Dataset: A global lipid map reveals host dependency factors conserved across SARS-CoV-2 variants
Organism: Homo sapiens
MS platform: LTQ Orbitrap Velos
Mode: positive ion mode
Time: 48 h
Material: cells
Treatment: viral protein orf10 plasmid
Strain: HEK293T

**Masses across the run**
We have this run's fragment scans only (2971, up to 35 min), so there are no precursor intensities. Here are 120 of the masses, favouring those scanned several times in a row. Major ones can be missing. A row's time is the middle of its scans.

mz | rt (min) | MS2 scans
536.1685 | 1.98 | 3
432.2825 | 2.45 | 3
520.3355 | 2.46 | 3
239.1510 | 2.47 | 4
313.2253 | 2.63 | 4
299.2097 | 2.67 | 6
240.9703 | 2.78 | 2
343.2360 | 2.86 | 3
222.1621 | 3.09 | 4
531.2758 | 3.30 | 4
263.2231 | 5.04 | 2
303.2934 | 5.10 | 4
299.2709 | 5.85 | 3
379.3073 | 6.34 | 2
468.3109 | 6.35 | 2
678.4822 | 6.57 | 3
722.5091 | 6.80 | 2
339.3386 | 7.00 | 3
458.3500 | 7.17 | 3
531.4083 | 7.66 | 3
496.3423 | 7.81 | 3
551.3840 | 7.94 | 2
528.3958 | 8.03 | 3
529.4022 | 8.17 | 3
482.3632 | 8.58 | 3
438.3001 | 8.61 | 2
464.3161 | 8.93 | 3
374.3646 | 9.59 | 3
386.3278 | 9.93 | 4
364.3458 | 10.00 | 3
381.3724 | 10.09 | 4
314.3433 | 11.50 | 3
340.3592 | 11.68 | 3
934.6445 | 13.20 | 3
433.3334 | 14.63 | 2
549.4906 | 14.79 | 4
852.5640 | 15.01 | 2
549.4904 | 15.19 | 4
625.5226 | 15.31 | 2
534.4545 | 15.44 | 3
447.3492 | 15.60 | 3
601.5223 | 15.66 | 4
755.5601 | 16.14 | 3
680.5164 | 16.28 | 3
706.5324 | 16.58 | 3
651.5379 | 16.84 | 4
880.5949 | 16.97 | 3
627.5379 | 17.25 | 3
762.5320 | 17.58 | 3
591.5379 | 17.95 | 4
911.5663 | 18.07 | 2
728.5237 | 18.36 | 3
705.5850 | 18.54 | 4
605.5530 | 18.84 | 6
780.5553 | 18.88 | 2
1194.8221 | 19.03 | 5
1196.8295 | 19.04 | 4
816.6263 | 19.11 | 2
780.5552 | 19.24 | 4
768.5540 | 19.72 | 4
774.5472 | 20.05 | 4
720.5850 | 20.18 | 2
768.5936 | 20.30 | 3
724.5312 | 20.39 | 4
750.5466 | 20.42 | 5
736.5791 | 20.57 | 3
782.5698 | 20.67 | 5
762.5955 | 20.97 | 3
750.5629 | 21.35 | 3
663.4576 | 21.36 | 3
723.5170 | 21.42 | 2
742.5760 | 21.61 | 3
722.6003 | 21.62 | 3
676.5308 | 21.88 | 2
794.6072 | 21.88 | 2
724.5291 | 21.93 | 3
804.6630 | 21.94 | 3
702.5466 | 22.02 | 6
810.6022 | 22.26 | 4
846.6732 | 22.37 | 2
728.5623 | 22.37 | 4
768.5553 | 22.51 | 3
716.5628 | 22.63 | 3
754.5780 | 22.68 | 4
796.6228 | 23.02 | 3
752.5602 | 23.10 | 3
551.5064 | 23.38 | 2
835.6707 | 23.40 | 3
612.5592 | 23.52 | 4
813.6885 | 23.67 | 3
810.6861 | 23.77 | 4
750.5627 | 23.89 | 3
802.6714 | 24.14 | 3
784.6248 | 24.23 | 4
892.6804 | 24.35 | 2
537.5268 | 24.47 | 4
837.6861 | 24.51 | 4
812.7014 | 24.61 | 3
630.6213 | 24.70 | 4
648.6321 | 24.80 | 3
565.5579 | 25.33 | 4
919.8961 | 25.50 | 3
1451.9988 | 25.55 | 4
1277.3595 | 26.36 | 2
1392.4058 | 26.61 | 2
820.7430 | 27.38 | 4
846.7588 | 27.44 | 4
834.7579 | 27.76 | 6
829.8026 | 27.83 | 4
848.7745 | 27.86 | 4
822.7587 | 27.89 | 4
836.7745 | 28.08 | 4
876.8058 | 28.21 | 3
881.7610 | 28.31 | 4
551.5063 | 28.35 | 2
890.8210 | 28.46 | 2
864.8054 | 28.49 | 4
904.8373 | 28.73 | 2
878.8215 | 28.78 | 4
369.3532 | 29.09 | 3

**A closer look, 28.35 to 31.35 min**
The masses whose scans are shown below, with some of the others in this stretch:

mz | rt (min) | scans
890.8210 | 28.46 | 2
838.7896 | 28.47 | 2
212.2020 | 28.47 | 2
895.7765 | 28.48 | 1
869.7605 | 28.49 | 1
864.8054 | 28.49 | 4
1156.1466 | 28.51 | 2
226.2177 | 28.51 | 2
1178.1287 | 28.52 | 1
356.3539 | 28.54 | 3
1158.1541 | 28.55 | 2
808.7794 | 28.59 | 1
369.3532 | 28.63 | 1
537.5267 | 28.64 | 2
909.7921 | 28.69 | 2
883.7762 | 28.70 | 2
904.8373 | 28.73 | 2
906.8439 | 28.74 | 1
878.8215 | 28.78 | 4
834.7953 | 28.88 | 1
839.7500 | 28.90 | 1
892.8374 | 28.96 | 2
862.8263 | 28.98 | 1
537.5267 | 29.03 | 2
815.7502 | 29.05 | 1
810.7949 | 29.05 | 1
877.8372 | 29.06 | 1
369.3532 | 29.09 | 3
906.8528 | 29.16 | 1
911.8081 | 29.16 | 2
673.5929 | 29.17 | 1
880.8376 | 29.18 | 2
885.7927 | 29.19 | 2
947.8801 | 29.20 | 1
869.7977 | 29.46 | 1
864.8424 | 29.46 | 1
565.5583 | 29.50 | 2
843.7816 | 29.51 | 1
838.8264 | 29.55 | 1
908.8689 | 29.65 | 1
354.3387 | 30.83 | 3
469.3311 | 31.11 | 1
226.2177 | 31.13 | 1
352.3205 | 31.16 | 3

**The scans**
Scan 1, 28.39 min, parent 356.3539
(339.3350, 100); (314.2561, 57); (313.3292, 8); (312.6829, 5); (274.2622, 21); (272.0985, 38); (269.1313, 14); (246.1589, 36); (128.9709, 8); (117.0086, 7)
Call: Tentative composition C22H46NO2+. Much of the strong signal is not assigned to this ion.

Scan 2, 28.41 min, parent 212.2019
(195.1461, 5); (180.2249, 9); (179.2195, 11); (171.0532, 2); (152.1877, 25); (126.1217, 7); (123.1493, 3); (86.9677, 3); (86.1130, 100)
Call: Tentative composition C13H26NO+. Much of the strong signal is not assigned to this ion.

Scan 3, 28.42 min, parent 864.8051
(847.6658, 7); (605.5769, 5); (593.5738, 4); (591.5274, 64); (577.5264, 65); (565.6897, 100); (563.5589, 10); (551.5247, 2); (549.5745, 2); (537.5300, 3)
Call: Ion formula C54H106NO6+; adduct and structure open.

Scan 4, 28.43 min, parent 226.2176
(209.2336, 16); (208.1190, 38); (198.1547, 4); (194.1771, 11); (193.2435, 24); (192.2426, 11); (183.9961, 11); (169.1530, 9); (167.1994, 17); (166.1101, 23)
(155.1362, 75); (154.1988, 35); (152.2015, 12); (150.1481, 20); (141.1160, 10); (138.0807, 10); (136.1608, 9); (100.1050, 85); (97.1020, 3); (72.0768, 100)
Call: Tentative composition C14H28NO+. A better scan would help confirm this. Much of the strong signal is not assigned to this ion.

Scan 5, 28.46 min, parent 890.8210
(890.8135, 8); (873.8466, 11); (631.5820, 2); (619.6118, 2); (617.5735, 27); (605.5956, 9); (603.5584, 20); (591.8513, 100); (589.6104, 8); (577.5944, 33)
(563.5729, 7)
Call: Tentative composition C56H108NO6+. A better scan would help confirm this. Much of the strong signal is not assigned to this ion.

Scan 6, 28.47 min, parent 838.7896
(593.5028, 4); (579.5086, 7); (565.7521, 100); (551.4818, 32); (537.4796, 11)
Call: Tentative composition C52H104NO6+.

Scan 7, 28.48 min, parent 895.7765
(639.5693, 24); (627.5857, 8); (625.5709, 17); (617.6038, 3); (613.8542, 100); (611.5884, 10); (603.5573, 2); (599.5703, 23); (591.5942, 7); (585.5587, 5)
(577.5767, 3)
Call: Ion formula C56H104NaO6+; adduct and structure open. A better scan would help confirm this.

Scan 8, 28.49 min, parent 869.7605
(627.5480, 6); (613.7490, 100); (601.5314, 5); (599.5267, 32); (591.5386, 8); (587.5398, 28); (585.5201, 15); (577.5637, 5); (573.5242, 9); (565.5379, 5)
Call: Tentative composition C56H101O6+. A better scan would help confirm this.

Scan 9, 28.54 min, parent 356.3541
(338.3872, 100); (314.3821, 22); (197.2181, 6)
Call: Ion formula C22H46NO2+; adduct and structure open. Much of the strong signal is not assigned to this ion.

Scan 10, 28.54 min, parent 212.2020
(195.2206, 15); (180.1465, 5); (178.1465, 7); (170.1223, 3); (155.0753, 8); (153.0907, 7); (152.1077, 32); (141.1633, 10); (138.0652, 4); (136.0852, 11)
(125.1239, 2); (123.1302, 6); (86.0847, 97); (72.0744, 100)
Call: Tentative composition C13H26NO+. Much of the strong signal is not assigned to this ion.

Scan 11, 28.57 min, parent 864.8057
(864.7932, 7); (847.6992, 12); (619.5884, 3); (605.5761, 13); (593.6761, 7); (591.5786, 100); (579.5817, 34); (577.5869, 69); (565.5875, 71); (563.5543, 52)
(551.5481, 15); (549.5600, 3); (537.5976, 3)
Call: Tentative composition C54H106NO6+. A better scan would help confirm this.

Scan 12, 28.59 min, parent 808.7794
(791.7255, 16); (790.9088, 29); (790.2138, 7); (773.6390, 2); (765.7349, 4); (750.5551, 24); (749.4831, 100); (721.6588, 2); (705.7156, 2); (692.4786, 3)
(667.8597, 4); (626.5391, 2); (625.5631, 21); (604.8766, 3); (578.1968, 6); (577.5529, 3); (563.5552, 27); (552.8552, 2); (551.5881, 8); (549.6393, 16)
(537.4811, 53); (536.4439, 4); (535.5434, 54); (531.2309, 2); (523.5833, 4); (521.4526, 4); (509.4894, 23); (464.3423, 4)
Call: Tentative composition C51H102NO5+. Much of the strong signal is not assigned to this ion.

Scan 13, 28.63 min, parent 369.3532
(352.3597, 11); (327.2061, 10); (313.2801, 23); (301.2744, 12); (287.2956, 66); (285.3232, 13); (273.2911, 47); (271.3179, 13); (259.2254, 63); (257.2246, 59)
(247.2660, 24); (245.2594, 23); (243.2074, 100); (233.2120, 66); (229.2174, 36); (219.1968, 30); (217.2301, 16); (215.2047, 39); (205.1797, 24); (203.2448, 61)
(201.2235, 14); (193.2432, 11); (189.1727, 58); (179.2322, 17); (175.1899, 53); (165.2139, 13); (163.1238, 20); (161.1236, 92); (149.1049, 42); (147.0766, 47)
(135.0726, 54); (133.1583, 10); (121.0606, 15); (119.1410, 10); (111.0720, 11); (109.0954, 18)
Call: Ion formula C27H45+; adduct and structure open. A better scan would help confirm this. Much of the strong signal is not assigned to this ion.

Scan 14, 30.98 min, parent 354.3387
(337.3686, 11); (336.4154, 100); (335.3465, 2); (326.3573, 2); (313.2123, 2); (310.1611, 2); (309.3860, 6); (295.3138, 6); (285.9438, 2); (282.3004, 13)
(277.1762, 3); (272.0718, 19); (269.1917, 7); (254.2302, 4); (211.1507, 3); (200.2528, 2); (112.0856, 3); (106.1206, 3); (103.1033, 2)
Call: Tentative composition C22H44NO2+. A better scan would help confirm this. Much of the strong signal is not assigned to this ion.

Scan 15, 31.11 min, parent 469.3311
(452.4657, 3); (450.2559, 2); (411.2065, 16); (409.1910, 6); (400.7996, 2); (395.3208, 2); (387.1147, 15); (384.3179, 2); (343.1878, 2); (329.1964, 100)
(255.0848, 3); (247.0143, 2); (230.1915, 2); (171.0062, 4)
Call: Tentative composition C28H46NaO4+. A better scan would help confirm this. Much of the strong signal is not assigned to this ion.

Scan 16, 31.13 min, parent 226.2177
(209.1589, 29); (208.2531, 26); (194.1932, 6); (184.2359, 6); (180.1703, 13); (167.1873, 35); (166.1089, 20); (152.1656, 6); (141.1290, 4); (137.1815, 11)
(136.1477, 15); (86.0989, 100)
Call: Tentative composition C14H28NO+. A better scan would help confirm this. Much of the strong signal is not assigned to this ion.

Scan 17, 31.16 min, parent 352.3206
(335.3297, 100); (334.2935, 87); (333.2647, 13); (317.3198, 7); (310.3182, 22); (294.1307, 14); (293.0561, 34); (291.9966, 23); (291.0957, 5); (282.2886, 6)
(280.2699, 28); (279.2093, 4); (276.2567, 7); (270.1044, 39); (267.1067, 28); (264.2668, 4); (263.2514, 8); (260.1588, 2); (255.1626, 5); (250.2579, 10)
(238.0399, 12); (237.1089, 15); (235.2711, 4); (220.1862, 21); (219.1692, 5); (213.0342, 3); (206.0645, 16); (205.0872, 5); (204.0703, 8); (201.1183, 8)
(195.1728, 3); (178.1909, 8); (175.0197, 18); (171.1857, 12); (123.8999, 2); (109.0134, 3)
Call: Tentative composition C20H43NNaO2+. Another ion of the same compound would help confirm this. Much of the strong signal is not assigned to this ion.

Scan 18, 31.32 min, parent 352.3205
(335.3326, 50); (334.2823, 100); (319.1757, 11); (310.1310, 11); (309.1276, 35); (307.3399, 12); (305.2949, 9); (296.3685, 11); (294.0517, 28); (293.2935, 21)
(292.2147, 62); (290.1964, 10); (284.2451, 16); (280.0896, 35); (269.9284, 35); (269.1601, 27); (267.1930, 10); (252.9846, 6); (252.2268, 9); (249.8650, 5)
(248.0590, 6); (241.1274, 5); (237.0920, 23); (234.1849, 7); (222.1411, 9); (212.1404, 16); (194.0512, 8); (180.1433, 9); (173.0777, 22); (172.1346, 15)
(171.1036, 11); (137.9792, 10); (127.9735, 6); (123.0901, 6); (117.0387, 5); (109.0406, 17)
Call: Tentative composition C20H43NNaO2+. Another ion of the same compound would help confirm this. Much of the strong signal is not assigned to this ion.

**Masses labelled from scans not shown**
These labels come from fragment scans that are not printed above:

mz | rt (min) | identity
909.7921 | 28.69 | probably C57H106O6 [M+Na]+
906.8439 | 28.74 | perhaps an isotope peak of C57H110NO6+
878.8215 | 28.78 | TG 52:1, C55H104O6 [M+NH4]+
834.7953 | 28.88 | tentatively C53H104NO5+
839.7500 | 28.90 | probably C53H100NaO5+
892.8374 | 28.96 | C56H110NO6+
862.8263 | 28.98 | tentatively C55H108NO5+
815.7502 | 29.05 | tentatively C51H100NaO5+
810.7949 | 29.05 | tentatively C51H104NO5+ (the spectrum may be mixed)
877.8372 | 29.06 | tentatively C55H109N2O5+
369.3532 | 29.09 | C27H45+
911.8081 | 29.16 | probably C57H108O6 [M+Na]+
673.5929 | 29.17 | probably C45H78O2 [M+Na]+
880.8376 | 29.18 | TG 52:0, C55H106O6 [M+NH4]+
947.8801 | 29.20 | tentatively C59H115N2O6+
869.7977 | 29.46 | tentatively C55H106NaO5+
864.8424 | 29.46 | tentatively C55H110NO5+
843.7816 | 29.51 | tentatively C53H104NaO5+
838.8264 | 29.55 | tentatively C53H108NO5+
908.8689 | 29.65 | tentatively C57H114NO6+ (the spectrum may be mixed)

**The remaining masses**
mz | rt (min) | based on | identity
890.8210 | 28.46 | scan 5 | tentatively C56H108NO6+ (the spectrum may be mixed)
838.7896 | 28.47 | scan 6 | tentatively C52H104NO6+
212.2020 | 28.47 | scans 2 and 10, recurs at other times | tentatively C13H26NO+ (the spectrum may be mixed) (perhaps background, or a peak's tail)
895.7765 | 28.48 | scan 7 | probably C56H104NaO6+
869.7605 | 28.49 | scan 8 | tentatively C56H101O6+
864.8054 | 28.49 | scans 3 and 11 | probably C54H106NO6+
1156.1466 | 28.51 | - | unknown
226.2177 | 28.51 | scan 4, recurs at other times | tentatively C14H28NO+ (the spectrum may be mixed) (perhaps background, or a peak's tail)
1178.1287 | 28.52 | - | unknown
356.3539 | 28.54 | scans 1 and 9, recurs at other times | tentatively C22H46NO2+ (the spectrum may be mixed) (perhaps background, or a peak's tail)
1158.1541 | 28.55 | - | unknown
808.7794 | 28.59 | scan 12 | tentatively C51H102NO5+ (the spectrum may be mixed)
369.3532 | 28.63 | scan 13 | probably C27H45+ (the spectrum may be mixed)
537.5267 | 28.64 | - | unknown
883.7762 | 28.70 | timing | probably [M+Na]+ of the molecule that gives 878.8215 (TG 52:1)
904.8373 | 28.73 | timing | probably [M+NH4]+ of the molecule that gives 909.7921 (C57H106O6)
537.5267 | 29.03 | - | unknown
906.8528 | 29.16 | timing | probably [M+NH4]+ of the molecule that gives 911.8081 (C57H108O6)
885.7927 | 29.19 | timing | probably [M+Na]+ of the molecule that gives 880.8376 (TG 52:0)
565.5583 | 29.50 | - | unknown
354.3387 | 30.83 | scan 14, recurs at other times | tentatively C22H44NO2+ (the spectrum may be mixed) (perhaps background, or a peak's tail)
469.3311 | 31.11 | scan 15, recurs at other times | tentatively C28H46NaO4+ (the spectrum may be mixed) (perhaps background, or a peak's tail)
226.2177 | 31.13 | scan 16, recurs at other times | tentatively C14H28NO+ (the spectrum may be mixed) (perhaps background, or a peak's tail)
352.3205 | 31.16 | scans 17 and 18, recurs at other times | tentatively C20H43NNaO2+ (the spectrum may be mixed) (perhaps background, or a peak's tail)

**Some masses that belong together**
- At 28.69 min, 2 masses probably come from one molecule, C57H106O6: 909.7921 [M+Na]+ and 904.8373 [M+NH4]+.
- At 28.78 min, 2 masses probably come from one molecule, TG 52:1 (C55H104O6): 878.8215 [M+NH4]+ and 883.7762 [M+Na]+.
- At 29.16 min, 2 masses probably come from one molecule, C57H108O6: 911.8081 [M+Na]+ and 906.8528 [M+NH4]+.
- At 29.18 min, 2 masses probably come from one molecule, TG 52:0 (C55H106O6): 880.8376 [M+NH4]+ and 885.7927 [M+Na]+.